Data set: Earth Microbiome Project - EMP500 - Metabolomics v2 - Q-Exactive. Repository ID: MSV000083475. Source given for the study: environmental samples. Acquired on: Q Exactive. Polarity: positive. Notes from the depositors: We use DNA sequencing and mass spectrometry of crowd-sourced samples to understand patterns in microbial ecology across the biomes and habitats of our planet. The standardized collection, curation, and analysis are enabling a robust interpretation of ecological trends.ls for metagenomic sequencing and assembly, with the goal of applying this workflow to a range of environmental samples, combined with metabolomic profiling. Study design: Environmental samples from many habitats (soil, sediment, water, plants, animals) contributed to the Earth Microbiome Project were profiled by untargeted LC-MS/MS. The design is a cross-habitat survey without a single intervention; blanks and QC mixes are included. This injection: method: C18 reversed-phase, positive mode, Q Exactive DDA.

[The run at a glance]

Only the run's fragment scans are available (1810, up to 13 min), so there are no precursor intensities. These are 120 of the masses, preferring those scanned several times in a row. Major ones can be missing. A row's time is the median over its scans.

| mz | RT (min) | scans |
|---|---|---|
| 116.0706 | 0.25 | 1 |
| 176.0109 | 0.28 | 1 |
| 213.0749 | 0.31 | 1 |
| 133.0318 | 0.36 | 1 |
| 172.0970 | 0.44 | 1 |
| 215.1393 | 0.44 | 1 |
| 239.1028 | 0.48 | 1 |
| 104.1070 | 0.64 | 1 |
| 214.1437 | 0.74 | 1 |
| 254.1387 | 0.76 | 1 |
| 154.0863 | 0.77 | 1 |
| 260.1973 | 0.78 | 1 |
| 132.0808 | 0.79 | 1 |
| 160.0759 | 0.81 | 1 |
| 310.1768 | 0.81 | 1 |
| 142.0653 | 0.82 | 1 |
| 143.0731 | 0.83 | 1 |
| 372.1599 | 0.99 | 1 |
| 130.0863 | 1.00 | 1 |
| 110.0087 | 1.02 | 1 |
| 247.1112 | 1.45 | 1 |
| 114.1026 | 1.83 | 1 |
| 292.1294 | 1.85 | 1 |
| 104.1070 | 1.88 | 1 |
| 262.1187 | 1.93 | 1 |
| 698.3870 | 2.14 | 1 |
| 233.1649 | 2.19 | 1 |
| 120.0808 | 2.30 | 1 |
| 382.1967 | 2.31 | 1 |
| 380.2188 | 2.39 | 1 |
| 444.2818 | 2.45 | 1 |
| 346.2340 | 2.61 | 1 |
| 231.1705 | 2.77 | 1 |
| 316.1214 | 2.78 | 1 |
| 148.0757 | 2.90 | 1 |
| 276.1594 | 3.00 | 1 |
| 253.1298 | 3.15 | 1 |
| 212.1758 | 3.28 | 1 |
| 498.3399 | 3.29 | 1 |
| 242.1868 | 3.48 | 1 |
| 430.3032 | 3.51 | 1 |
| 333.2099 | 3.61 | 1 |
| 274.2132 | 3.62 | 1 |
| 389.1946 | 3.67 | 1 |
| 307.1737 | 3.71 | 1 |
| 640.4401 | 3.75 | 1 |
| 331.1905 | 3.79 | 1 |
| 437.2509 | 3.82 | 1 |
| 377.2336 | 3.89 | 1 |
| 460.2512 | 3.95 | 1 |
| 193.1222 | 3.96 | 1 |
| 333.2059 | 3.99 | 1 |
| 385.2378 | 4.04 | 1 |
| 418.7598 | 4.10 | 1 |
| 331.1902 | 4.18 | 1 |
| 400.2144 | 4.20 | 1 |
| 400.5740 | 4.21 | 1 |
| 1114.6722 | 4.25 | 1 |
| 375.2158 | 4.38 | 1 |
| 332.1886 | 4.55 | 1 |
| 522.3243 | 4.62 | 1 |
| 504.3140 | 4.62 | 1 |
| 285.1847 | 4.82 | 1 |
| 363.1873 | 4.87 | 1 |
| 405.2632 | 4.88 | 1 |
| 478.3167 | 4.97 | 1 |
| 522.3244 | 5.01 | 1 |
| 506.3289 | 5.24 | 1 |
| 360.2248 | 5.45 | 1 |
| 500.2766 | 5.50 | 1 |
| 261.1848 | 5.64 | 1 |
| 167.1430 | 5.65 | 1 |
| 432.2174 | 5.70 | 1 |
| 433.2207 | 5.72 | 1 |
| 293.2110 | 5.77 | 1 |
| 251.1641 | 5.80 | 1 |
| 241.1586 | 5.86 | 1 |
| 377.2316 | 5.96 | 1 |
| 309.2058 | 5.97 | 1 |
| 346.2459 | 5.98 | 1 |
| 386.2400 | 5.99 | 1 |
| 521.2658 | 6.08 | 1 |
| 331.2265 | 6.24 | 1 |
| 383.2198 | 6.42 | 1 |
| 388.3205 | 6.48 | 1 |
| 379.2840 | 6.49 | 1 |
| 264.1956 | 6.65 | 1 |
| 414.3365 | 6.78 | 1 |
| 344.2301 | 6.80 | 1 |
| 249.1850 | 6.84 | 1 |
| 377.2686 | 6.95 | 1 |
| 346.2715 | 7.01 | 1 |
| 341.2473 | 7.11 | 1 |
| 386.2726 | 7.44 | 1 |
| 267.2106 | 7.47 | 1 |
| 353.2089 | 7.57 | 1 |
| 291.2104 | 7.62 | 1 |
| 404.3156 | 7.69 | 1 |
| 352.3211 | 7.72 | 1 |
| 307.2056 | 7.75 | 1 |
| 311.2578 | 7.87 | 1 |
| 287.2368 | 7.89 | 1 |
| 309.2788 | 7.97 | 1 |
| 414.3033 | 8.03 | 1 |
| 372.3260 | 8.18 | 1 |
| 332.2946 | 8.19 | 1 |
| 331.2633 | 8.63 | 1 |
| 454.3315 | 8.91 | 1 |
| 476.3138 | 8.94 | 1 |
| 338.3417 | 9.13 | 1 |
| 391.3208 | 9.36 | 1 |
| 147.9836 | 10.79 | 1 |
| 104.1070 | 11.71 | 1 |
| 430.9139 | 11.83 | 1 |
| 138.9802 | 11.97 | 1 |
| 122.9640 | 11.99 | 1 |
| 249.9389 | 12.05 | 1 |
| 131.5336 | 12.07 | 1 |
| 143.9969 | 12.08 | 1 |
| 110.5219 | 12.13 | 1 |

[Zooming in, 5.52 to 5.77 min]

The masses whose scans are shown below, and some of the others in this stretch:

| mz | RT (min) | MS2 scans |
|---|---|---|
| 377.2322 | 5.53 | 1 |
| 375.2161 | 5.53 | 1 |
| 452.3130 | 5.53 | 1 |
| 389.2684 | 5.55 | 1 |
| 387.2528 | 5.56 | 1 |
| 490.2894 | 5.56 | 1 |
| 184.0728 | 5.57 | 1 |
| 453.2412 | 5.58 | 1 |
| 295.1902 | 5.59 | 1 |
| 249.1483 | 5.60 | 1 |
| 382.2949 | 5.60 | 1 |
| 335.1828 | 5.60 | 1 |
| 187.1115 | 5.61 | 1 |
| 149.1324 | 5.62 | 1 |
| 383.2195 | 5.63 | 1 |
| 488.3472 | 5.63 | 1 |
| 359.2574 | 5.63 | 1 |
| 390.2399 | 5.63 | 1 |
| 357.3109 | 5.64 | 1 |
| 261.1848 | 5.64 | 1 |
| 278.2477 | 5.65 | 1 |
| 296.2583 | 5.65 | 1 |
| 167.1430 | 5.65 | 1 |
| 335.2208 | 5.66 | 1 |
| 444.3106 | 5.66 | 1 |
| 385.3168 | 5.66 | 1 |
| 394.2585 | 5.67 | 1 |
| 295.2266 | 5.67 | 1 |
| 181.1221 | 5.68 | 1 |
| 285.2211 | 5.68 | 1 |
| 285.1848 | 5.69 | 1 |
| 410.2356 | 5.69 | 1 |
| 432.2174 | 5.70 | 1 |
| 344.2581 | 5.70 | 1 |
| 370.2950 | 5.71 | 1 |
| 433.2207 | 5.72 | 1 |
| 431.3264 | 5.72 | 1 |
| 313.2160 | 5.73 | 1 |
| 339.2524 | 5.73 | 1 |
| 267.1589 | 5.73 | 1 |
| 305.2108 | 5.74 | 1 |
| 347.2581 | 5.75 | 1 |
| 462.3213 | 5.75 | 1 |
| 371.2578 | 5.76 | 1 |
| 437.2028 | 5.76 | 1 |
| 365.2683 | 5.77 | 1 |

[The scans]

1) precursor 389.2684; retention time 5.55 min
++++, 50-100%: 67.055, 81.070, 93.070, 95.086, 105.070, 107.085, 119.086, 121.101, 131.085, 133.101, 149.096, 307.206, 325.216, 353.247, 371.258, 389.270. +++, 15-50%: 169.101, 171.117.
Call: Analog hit: FA 20:5;O | [M+H-H2O]+ | delta +88.0524 | +C4H8O2. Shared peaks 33, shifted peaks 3. That gives C24H37O4+. The scaffold is a hypothesis.
Peak formulas, by exact mass: m/z 67.055 C5H7+; m/z 81.070 C6H9+; m/z 93.070 C7H9+; m/z 95.086 C7H11+; m/z 105.070 C8H9+; m/z 107.085 C8H11+; m/z 119.086 C9H11+; m/z 121.101 C9H13+; m/z 131.085 C10H11+; m/z 133.101 C10H13+; m/z 149.096 C10H13O+; m/z 169.101 C13H13+; m/z 171.117 C13H15+; m/z 325.216 C22H29O2+; m/z 353.247 C24H33O2+ (2 H2O lost); m/z 371.258 C24H35O3+ (H2O lost); m/z 389.270 C24H37O4+ (precursor)

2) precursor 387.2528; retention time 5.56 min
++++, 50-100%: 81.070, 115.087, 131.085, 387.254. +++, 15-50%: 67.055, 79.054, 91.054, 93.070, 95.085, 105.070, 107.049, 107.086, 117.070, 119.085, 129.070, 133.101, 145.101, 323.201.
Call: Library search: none. No confident formula. Low-mass fragments fit 145.101 C11H13+, 133.101 C10H13+, 131.085 C10H11+, 129.070 C10H9+, 119.085 C9H11+, 117.070 C9H9+, 115.087 C5H11N2O+, 107.086 C8H11+, 107.049 C7H7O+, 105.070 C8H9+, 95.085 C7H11+, 93.070 C7H9+, 91.054 C7H7+, 81.070 C6H9+, 79.054 C6H7+, 67.055 C5H7+.

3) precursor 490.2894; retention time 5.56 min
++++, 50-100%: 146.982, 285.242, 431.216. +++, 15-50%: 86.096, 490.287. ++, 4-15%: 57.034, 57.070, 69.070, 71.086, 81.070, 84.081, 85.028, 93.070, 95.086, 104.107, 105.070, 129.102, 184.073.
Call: A weak lead: LPC 14:0, C22H46NO7P, [M+Na]+. Confidence 0.65.
Peak formulas, by exact mass: m/z 57.034 C3H5O+; m/z 57.070 C4H9+; m/z 69.070 C5H9+; m/z 71.086 C5H11+; m/z 81.070 C6H9+; m/z 84.081 C5H10N+; m/z 85.028 C4H5O2+; m/z 86.096 C5H12N+; m/z 93.070 C7H9+; m/z 95.086 C7H11+; m/z 104.107 C5H14NO+; m/z 105.070 C8H9+; m/z 146.982 C2H5NaO4P+; m/z 285.242 C17H33O3+; m/z 431.216 C19H37NaO7P+ (C3H9N lost); m/z 490.287 C22H46NNaO7P+ (precursor)

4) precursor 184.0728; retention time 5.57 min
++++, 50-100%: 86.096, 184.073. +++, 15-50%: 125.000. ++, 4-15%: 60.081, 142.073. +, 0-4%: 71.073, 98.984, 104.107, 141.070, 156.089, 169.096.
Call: The ion is C5H15NO4P+. Confidence 1.00.
Peak formulas, by exact mass: m/z 60.081 C3H10N+; m/z 86.096 C5H12N+ (H3PO4 lost); m/z 98.984 H4O4P+ (C5H11N lost); m/z 125.000 C2H6O4P+ (C3H9N lost); m/z 184.073 C5H15NO4P+ (precursor)

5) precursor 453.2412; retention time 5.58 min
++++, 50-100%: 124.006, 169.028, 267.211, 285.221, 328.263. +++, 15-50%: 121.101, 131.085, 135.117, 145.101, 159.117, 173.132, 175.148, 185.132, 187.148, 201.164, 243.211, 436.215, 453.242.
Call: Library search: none. Tentative formulas, best first: C23H37N2O5S+, score 0.65; C26H34ClN4O+, score 0.34. Under C23H37N2O5S+: fragments: 436.215 C23H34NO5S+, 328.263 C22H34NO+, 285.221 C20H29O+, 267.211 C20H27+, 243.211 C18H27+, 201.164 C15H21+, 187.148 C14H19+, 185.132 C14H17+, 175.148 C13H19+, 173.132 C13H17+, 159.117 C12H15+, 145.101 C11H13+, 135.117 C10H15+, 131.085 C10H11+, 124.006 C2H6NO3S+, 121.101 C9H13+. Losses from the precursor: NH3 to 436.215.

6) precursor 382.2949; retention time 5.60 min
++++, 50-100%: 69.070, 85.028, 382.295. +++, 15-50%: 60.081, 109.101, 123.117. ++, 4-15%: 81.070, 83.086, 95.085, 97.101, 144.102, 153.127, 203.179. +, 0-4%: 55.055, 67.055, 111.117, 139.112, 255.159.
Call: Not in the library, but it fragments like CAR 18:2 offset by -42.0470 = -C3H6. (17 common, 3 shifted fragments) That gives C22H39NO4 ([M+H]+). Likely change: C3H6 fewer (shorter chain). The scaffold is a hypothesis.
Peak formulas, by exact mass: m/z 55.055 C4H7+; m/z 60.081 C3H10N+; m/z 67.055 C5H7+; m/z 69.070 C5H9+; m/z 81.070 C6H9+; m/z 83.086 C6H11+; m/z 85.028 C4H5O2+; m/z 95.085 C7H11+; m/z 97.101 C7H13+; m/z 109.101 C8H13+; m/z 111.117 C8H15+; m/z 123.117 C9H15+; m/z 144.102 C7H14NO2+; m/z 203.179 C15H23+; m/z 382.295 C22H40NO4+ (precursor)

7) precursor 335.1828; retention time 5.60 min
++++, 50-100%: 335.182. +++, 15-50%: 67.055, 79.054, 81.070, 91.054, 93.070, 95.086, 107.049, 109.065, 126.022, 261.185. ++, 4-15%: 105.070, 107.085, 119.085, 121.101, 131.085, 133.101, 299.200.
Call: Tentative composition C17H28NaO5+. Another ion of the same compound would help confirm this. Confidence 0.83.
Peak formulas, by exact mass: m/z 67.055 C5H7+; m/z 79.054 C6H7+; m/z 81.070 C6H9+; m/z 91.054 C7H7+; m/z 93.070 C7H9+; m/z 95.086 C7H11+; m/z 105.070 C8H9+; m/z 107.049 C7H7O+; m/z 107.085 C8H11+; m/z 109.065 C7H9O+; m/z 119.085 C9H11+; m/z 121.101 C9H13+; m/z 131.085 C10H11+; m/z 133.101 C10H13+; m/z 261.185 C17H25O2+; m/z 335.182 C17H28NaO5+ (precursor)

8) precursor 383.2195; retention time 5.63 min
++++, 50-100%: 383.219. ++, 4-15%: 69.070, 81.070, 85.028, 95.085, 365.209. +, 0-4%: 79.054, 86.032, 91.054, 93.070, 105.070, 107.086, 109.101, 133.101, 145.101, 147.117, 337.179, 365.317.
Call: Tentatively Iloprost, CC#CCC(C)C(O)C=CC1C(O)CC2CC(=CCCCC(=O)O)CC21 (C22H32O4, [M+Na]+). Confidence 0.53.
Peak formulas, by exact mass: m/z 69.070 C5H9+; m/z 79.054 C6H7+; m/z 81.070 C6H9+; m/z 85.028 C4H5O2+; m/z 91.054 C7H7+; m/z 93.070 C7H9+; m/z 95.085 C7H11+; m/z 105.070 C8H9+; m/z 107.086 C8H11+; m/z 109.101 C8H13+; m/z 133.101 C10H13+; m/z 145.101 C11H13+; m/z 147.117 C11H15+; m/z 365.209 C22H30NaO3+ (H2O lost); m/z 383.219 C22H32NaO4+ (precursor)
Chance of each structure for C22H32O4 [M+Na]+: 0.53 Iloprost, CC#CCC(C)C(O)C=CC1C(O)CC2CC(=CCCCC(=O)O)CC21; 0.03 O=C(O)CCC=CC1=CC2CC(O)C(C=CC(O)C3CCCCC3)C2C1; 0.44 something else

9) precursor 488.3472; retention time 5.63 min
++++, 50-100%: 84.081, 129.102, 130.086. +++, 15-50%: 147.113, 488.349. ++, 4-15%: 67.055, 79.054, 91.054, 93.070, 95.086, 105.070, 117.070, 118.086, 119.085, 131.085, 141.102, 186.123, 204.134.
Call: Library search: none. Tentative formulas, best first: C28H46N3O4+, score 0.14. Low-mass fragments fit 147.113 C6H15N2O2+, 141.102 C7H13N2O+, 131.085 C10H11+, 130.086 C6H12NO2+, 129.102 C6H13N2O+, 119.085 C9H11+, 118.086 C5H12NO2+, 117.070 C9H9+, 105.070 C8H9+, 95.086 C7H11+, 93.070 C7H9+, 91.054 C7H7+, 84.081 C5H10N+, 79.054 C6H7+, 67.055 C5H7+.

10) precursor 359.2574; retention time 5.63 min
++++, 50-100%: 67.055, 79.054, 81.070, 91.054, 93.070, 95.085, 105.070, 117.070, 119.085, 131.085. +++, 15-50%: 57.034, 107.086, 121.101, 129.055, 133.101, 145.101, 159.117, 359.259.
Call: The ion is C23H35O3+. Confidence 1.00.
Peak formulas, by exact mass: m/z 57.034 C3H5O+; m/z 67.055 C5H7+; m/z 79.054 C6H7+; m/z 81.070 C6H9+; m/z 91.054 C7H7+; m/z 93.070 C7H9+; m/z 95.085 C7H11+; m/z 105.070 C8H9+; m/z 107.086 C8H11+; m/z 117.070 C9H9+; m/z 119.085 C9H11+; m/z 121.101 C9H13+; m/z 129.055 C6H9O3+; m/z 131.085 C10H11+; m/z 133.101 C10H13+; m/z 145.101 C11H13+; m/z 159.117 C12H15+; m/z 359.259 C23H35O3+ (precursor)

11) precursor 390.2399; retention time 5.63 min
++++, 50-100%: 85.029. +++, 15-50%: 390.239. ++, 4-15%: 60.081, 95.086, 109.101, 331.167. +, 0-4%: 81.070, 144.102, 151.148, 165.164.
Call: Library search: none. Tentative formulas, best first: C19H37NO5P+, score 0.13. Low-mass fragments fit 95.086 C7H11+, 85.029 C4H5O2+, 60.081 C3H10N+.

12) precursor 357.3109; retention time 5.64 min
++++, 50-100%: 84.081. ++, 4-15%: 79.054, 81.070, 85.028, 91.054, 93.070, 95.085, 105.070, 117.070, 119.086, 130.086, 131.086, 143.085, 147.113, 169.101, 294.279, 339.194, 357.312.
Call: Level 3: related to the [M+H]+ ion of Lys-C13:0, CCCCCCCCCCCCC(=O)NC(CCCCN)C(=O)O, with +CH2 (+14.0157 Da). (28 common, 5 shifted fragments) So [M+H]+ of C20H40N2O3. Probably one more CH2 (methylated form or homolog); the site is not known. The link is tentative.
Peak formulas, by exact mass: m/z 79.054 C6H7+; m/z 81.070 C6H9+; m/z 84.081 C5H10N+; m/z 85.028 C4H5O2+; m/z 91.054 C7H7+; m/z 93.070 C7H9+; m/z 95.085 C7H11+; m/z 105.070 C8H9+; m/z 117.070 C9H9+; m/z 119.086 C9H11+; m/z 130.086 C6H12NO2+; m/z 131.086 C10H11+; m/z 143.085 C11H11+; m/z 147.113 C6H15N2O2+; m/z 169.101 C13H13+; m/z 294.279 C19H36NO+ (CH5NO2 lost); m/z 357.312 C20H41N2O3+ (precursor)

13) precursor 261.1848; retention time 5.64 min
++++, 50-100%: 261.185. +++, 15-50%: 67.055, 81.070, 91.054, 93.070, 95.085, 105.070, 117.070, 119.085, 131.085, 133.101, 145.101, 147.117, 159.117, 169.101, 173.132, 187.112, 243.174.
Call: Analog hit: FA 20:4;O | [M+H-H2O]+ | delta -42.0470 | -C3H6. 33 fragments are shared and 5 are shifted. Ion formula C17H25O2+. Treat the relationship as a lead only.
Peak formulas, by exact mass: m/z 67.055 C5H7+; m/z 81.070 C6H9+; m/z 91.054 C7H7+; m/z 93.070 C7H9+; m/z 95.085 C7H11+; m/z 105.070 C8H9+; m/z 117.070 C9H9+; m/z 119.085 C9H11+; m/z 131.085 C10H11+; m/z 133.101 C10H13+; m/z 145.101 C11H13+; m/z 147.117 C11H15+; m/z 159.117 C12H15+; m/z 173.132 C13H17+ (C4H8O2 lost); m/z 187.112 C13H15O+ (C4H10O lost); m/z 243.174 C17H23O+ (H2O lost); m/z 261.185 C17H25O2+ (precursor)

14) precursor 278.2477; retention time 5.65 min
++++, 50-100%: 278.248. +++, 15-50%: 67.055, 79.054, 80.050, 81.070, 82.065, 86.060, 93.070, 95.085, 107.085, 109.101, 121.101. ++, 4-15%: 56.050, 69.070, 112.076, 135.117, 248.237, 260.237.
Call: The ion is C18H32NO+. Confidence 0.98.
Peak formulas, by exact mass: m/z 56.050 C3H6N+; m/z 67.055 C5H7+; m/z 69.070 C5H9+; m/z 79.054 C6H7+; m/z 80.050 C5H6N+; m/z 81.070 C6H9+; m/z 82.065 C5H8N+; m/z 86.060 C4H8NO+; m/z 93.070 C7H9+; m/z 95.085 C7H11+; m/z 107.085 C8H11+; m/z 109.101 C8H13+; m/z 112.076 C6H10NO+; m/z 121.101 C9H13+; m/z 135.117 C10H15+; m/z 248.237 C17H30N+ (CH2O lost); m/z 260.237 C18H30N+ (H2O lost); m/z 278.248 C18H32NO+ (precursor)

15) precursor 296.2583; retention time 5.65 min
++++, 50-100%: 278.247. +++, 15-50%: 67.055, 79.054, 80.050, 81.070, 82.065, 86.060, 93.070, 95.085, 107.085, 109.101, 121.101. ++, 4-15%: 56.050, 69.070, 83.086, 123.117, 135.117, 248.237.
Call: A weak lead: SPB 18:3;O2, C18H33NO2, [M+H]+. Confidence 0.53.
Peak formulas, by exact mass: m/z 56.050 C3H6N+; m/z 67.055 C5H7+; m/z 69.070 C5H9+; m/z 79.054 C6H7+; m/z 80.050 C5H6N+; m/z 81.070 C6H9+; m/z 82.065 C5H8N+; m/z 83.086 C6H11+; m/z 86.060 C4H8NO+; m/z 93.070 C7H9+; m/z 95.085 C7H11+; m/z 107.085 C8H11+; m/z 109.101 C8H13+; m/z 121.101 C9H13+; m/z 123.117 C9H15+; m/z 135.117 C10H15+; m/z 248.237 C17H30N+ (CH4O2 lost); m/z 278.247 C18H32NO+ (H2O lost)

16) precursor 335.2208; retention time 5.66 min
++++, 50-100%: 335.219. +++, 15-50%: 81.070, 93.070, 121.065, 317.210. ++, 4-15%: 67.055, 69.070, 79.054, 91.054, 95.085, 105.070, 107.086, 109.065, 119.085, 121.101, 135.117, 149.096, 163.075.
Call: Tentative composition C18H32NaO4+. Confidence 0.64.
Peak formulas, by exact mass: m/z 67.055 C5H7+; m/z 69.070 C5H9+; m/z 79.054 C6H7+; m/z 81.070 C6H9+; m/z 91.054 C7H7+; m/z 93.070 C7H9+; m/z 95.085 C7H11+; m/z 105.070 C8H9+; m/z 107.086 C8H11+; m/z 109.065 C7H9O+; m/z 119.085 C9H11+; m/z 121.065 C8H9O+; m/z 121.101 C9H13+; m/z 135.117 C10H15+; m/z 149.096 C10H13O+; m/z 163.075 C10H11O2+; m/z 335.219 C18H32NaO4+ (precursor)

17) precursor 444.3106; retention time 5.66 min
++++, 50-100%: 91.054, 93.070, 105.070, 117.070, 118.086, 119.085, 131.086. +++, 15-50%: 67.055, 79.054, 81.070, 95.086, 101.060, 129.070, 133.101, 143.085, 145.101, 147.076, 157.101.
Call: The ion is C27H42NO4+. Confidence 0.99. Likely class: Carboxylic acids and derivatives.
Peak formulas, by exact mass: m/z 67.055 C5H7+; m/z 79.054 C6H7+; m/z 81.070 C6H9+; m/z 91.054 C7H7+; m/z 93.070 C7H9+; m/z 95.086 C7H11+; m/z 101.060 C5H9O2+; m/z 105.070 C8H9+; m/z 117.070 C9H9+; m/z 118.086 C5H12NO2+; m/z 119.085 C9H11+; m/z 129.070 C10H9+; m/z 131.086 C10H11+; m/z 133.101 C10H13+; m/z 143.085 C11H11+; m/z 145.101 C11H13+; m/z 157.101 C12H13+

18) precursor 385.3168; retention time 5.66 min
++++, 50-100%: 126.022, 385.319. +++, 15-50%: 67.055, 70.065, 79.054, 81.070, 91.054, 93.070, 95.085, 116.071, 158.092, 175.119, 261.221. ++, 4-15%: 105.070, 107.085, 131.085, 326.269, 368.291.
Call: Tentative composition C20H41N4O3+. Confidence 0.54.
Peak formulas, by exact mass: m/z 67.055 C5H7+; m/z 70.065 C4H8N+; m/z 79.054 C6H7+; m/z 81.070 C6H9+; m/z 91.054 C7H7+; m/z 93.070 C7H9+; m/z 95.085 C7H11+; m/z 105.070 C8H9+; m/z 107.085 C8H11+; m/z 116.071 C5H10NO2+; m/z 131.085 C10H11+; m/z 158.092 C6H12N3O2+; m/z 175.119 C6H15N4O2+; m/z 261.221 C18H29O+; m/z 326.269 C19H36NO3+ (CH5N3 lost); m/z 368.291 C20H38N3O3+ (NH3 lost); m/z 385.319 C20H41N4O3+ (precursor)

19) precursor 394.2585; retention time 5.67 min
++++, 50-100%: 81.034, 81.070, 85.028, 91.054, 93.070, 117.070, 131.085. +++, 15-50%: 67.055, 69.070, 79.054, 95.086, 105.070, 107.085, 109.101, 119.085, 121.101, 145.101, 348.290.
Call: Lipid: CAR 15:4;O (C22H35NO5, [M+H]+).
Peak formulas, by exact mass: m/z 67.055 C5H7+; m/z 69.070 C5H9+; m/z 79.054 C6H7+; m/z 81.034 C5H5O+; m/z 81.070 C6H9+; m/z 85.028 C4H5O2+; m/z 91.054 C7H7+; m/z 93.070 C7H9+; m/z 95.086 C7H11+; m/z 105.070 C8H9+; m/z 107.085 C8H11+; m/z 109.101 C8H13+; m/z 117.070 C9H9+; m/z 119.085 C9H11+; m/z 121.101 C9H13+; m/z 131.085 C10H11+; m/z 145.101 C11H13+

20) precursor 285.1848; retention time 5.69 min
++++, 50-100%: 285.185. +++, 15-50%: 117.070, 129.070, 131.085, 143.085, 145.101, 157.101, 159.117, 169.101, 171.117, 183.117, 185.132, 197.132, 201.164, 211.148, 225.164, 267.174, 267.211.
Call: The ion is C19H25O2+. Confidence 1.00.
Peak formulas, by exact mass: m/z 117.070 C9H9+; m/z 129.070 C10H9+; m/z 131.085 C10H11+; m/z 143.085 C11H11+; m/z 145.101 C11H13+; m/z 157.101 C12H13+; m/z 159.117 C12H15+; m/z 169.101 C13H13+; m/z 171.117 C13H15+; m/z 183.117 C14H15+; m/z 185.132 C14H17+; m/z 197.132 C15H17+ (C4H8O2 lost); m/z 201.164 C15H21+ (C4H4O2 lost); m/z 211.148 C16H19+ (C3H6O2 lost); m/z 225.164 C17H21+ (C2H4O2 lost); m/z 267.174 C19H23O+ (H2O lost); m/z 285.185 C19H25O2+ (precursor)

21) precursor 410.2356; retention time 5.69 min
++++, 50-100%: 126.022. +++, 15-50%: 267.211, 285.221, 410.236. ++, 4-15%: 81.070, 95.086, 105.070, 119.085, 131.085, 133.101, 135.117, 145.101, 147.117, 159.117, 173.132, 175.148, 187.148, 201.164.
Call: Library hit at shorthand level: FA 20:5 amide of taurine | C22H35NO4S | [M+H]+. (N-acyl amide).
Peak formulas, by exact mass: m/z 81.070 C6H9+; m/z 95.086 C7H11+; m/z 105.070 C8H9+; m/z 119.085 C9H11+; m/z 126.022 C2H8NO3S+; m/z 131.085 C10H11+; m/z 133.101 C10H13+; m/z 135.117 C10H15+; m/z 145.101 C11H13+; m/z 147.117 C11H15+; m/z 159.117 C12H15+; m/z 173.132 C13H17+; m/z 175.148 C13H19+; m/z 187.148 C14H19+; m/z 201.164 C15H21+; m/z 267.211 C20H27+; m/z 285.221 C20H29O+; m/z 410.236 C22H36NO4S+ (precursor)

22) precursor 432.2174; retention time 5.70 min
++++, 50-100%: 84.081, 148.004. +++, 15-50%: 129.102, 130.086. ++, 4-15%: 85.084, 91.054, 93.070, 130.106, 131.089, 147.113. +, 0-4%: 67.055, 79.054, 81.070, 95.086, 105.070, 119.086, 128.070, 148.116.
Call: Comes out with scan 21, and the two masses fit one molecule, C22H35NO4S, as [M+H]+ there and [M+Na]+ here. A weak lead: FA 20:5 amide of taurine, C22H35NO4S, [M+Na]+. Another ion of the same compound would help confirm this. Confidence 0.60.
Peak formulas, by exact mass: m/z 84.081 C5H10N+; m/z 91.054 C7H7+; m/z 93.070 C7H9+; m/z 130.086 C6H12NO2+

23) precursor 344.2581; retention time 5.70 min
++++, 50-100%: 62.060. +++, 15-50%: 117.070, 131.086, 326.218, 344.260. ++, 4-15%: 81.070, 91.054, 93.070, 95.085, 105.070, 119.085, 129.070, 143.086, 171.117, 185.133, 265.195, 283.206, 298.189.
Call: N-acylethanolamine; NAE 20:6; C22H33NO2; [M+H]+.
Peak formulas, by exact mass: m/z 62.060 C2H8NO+; m/z 81.070 C6H9+; m/z 91.054 C7H7+; m/z 93.070 C7H9+; m/z 95.085 C7H11+; m/z 105.070 C8H9+; m/z 117.070 C9H9+; m/z 119.085 C9H11+; m/z 129.070 C10H9+; m/z 131.086 C10H11+; m/z 143.086 C11H11+; m/z 171.117 C13H15+; m/z 185.133 C14H17+; m/z 265.195 C20H25+; m/z 283.206 C20H27O+ (C2H7NO lost); m/z 344.260 C22H34NO2+ (precursor)

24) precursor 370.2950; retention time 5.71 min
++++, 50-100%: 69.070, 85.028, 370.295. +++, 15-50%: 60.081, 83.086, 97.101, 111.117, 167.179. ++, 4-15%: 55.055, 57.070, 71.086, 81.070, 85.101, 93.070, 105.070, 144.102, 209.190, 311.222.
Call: Fragments are those of a acylcarnitine. Mass fits CAR 14:1, C21H39NO4, as [M+H]+. The chain is known only by its carbons and double bonds.
Peak formulas, by exact mass: m/z 55.055 C4H7+; m/z 57.070 C4H9+; m/z 60.081 C3H10N+; m/z 69.070 C5H9+; m/z 71.086 C5H11+; m/z 81.070 C6H9+; m/z 83.086 C6H11+; m/z 85.028 C4H5O2+; m/z 85.101 C6H13+; m/z 93.070 C7H9+; m/z 97.101 C7H13+; m/z 105.070 C8H9+; m/z 111.117 C8H15+; m/z 144.102 C7H14NO2+; m/z 167.179 C12H23+; m/z 209.190 C14H25O+; m/z 311.222 C18H31O4+ (C3H9N lost); m/z 370.295 C21H40NO4+ (precursor)

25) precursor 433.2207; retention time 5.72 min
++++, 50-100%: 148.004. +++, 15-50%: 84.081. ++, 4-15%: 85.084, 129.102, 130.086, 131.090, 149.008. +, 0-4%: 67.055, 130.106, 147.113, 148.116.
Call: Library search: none. No confident formula. Low-mass fragments fit 130.086 C6H12NO2+, 129.102 C6H13N2O+, 84.081 C5H10N+.

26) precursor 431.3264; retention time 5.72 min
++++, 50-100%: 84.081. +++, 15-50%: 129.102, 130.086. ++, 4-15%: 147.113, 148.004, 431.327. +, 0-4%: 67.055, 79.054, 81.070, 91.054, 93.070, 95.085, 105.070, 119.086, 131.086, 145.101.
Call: Ion C26H43N2O3+, likely [M+H]+ of C26H42N2O3; structure open. Confidence 0.97. Likely class: Carboxylic acids and derivatives.
Peak formulas, by exact mass: m/z 84.081 C5H10N+; m/z 129.102 C6H13N2O+; m/z 130.086 C6H12NO2+; m/z 147.113 C6H15N2O2+; m/z 431.327 C26H43N2O3+ (precursor)

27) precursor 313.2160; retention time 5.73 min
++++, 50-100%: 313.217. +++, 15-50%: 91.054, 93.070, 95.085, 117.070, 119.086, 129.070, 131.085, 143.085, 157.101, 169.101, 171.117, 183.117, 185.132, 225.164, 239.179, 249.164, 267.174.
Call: The ion is C21H29O2+. Confidence 1.00.
Peak formulas, by exact mass: m/z 91.054 C7H7+; m/z 93.070 C7H9+; m/z 95.085 C7H11+; m/z 117.070 C9H9+; m/z 119.086 C9H11+; m/z 129.070 C10H9+; m/z 131.085 C10H11+; m/z 143.085 C11H11+; m/z 157.101 C12H13+; m/z 169.101 C13H13+; m/z 171.117 C13H15+; m/z 183.117 C14H15+; m/z 185.132 C14H17+; m/z 225.164 C17H21+ (C4H8O2 lost); m/z 239.179 C18H23+ (C3H6O2 lost); m/z 249.164 C19H21+; m/z 267.174 C19H23O+ (C2H6O lost); m/z 313.217 C21H29O2+ (precursor)

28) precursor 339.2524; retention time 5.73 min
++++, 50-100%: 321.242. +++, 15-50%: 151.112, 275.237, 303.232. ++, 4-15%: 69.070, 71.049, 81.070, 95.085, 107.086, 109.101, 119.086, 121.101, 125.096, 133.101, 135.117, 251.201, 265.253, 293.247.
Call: Ion C20H35O4+, likely [M+H]+ of C20H34O4; structure open. Confidence 0.80.
Peak formulas, by exact mass: m/z 69.070 C5H9+; m/z 71.049 C4H7O+; m/z 81.070 C6H9+; m/z 95.085 C7H11+; m/z 107.086 C8H11+; m/z 109.101 C8H13+; m/z 119.086 C9H11+; m/z 121.101 C9H13+; m/z 125.096 C8H13O+; m/z 133.101 C10H13+; m/z 135.117 C10H15+; m/z 151.112 C10H15O+; m/z 251.201 C16H27O2+ (C4H8O2 lost); m/z 265.253 C18H33O+ (C2H2O3 lost); m/z 275.237 C19H31O+ (CH2O2 + H2O lost); m/z 293.247 C19H33O2+ (CH2O2 lost); m/z 303.232 C20H31O2+ (2 H2O lost); m/z 321.242 C20H33O3+ (H2O lost)

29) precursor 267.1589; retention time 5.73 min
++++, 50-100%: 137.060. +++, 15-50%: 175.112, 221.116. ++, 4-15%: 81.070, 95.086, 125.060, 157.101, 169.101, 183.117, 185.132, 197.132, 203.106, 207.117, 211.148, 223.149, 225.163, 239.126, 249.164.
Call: The ion is C15H23O4+. Confidence 0.99.
Peak formulas, by exact mass: m/z 81.070 C6H9+; m/z 95.086 C7H11+; m/z 125.060 C7H9O2+; m/z 137.060 C8H9O2+; m/z 157.101 C12H13+; m/z 169.101 C13H13+; m/z 175.112 C12H15O+ (C3H8O3 lost); m/z 183.117 C14H15+; m/z 185.132 C14H17+; m/z 203.106 C13H15O2+; m/z 221.116 C13H17O3+ (C2H6O lost)

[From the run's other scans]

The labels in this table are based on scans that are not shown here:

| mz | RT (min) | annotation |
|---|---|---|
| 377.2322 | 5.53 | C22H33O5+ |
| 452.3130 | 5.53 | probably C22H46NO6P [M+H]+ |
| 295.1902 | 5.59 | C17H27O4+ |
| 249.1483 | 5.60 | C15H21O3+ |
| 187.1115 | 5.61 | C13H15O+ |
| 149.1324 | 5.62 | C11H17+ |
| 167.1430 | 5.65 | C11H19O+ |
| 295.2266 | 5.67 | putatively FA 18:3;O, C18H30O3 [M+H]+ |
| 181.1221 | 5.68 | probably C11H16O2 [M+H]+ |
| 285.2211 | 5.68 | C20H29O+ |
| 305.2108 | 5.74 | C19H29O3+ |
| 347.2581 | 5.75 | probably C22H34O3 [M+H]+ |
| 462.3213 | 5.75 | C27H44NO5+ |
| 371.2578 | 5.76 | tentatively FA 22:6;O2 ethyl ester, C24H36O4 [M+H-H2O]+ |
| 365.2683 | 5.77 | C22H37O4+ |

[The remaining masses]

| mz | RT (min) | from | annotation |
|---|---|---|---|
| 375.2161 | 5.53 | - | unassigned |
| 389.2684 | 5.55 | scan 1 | C24H37O4+ |
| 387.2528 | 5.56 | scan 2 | unassigned |
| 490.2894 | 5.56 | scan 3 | tentatively LPC 14:0, C22H46NO7P [M+Na]+ |
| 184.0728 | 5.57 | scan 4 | C5H15NO4P+ |
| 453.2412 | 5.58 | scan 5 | unassigned |
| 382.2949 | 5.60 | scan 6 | probably C22H39NO4 [M+H]+ |
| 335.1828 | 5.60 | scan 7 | tentatively C17H28NaO5+ |
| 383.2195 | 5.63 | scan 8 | tentatively Iloprost, C22H32O4 [M+Na]+ |
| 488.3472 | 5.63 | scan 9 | unassigned |
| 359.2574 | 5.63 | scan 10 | C23H35O3+ |
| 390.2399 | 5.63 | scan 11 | unassigned |
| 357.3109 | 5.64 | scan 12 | probably C20H40N2O3 [M+H]+ |
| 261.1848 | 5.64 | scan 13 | C17H25O2+ |
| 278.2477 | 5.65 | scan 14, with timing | probably [M+H-H2O]+ of the molecule that gives 296.2583 (tentatively SPB 18:3;O2) |
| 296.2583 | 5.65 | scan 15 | tentatively SPB 18:3;O2, C18H33NO2 [M+H]+ |
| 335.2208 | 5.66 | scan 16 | tentatively C18H32NaO4+ |
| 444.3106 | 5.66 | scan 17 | C27H42NO4+ |
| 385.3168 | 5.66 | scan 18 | tentatively C20H41N4O3+ |
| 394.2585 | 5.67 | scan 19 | CAR 15:4;O, C22H35NO5 [M+H]+ |
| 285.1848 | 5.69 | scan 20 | C19H25O2+ |
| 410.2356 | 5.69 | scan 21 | putatively FA 20:5 amide of taurine, C22H35NO4S [M+H]+ |
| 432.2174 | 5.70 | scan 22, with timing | probably [M+Na]+ of the molecule that gives 410.2356 (putatively FA 20:5 amide of taurine) |
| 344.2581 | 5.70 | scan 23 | NAE 20:6, C22H33NO2 [M+H]+ |
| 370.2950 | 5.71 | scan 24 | CAR 14:1, C21H39NO4 [M+H]+ |
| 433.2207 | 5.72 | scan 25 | unassigned |
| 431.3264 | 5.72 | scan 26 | probably C26H42N2O3 [M+H]+ |
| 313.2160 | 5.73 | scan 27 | C21H29O2+ |
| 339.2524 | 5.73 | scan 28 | probably C20H34O4 [M+H]+ |
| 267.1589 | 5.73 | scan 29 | C15H23O4+ |
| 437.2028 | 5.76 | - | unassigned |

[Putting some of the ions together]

- At 5.65 min, 2 masses probably come from one molecule, tentatively SPB 18:3;O2 (C18H33NO2): 296.2583 [M+H]+ and 278.2477 [M+H-H2O]+.
- At 5.69 min, 2 masses probably come from one molecule, putatively FA 20:5 amide of taurine (C22H35NO4S): 410.2356 [M+H]+ and 432.2174 [M+Na]+.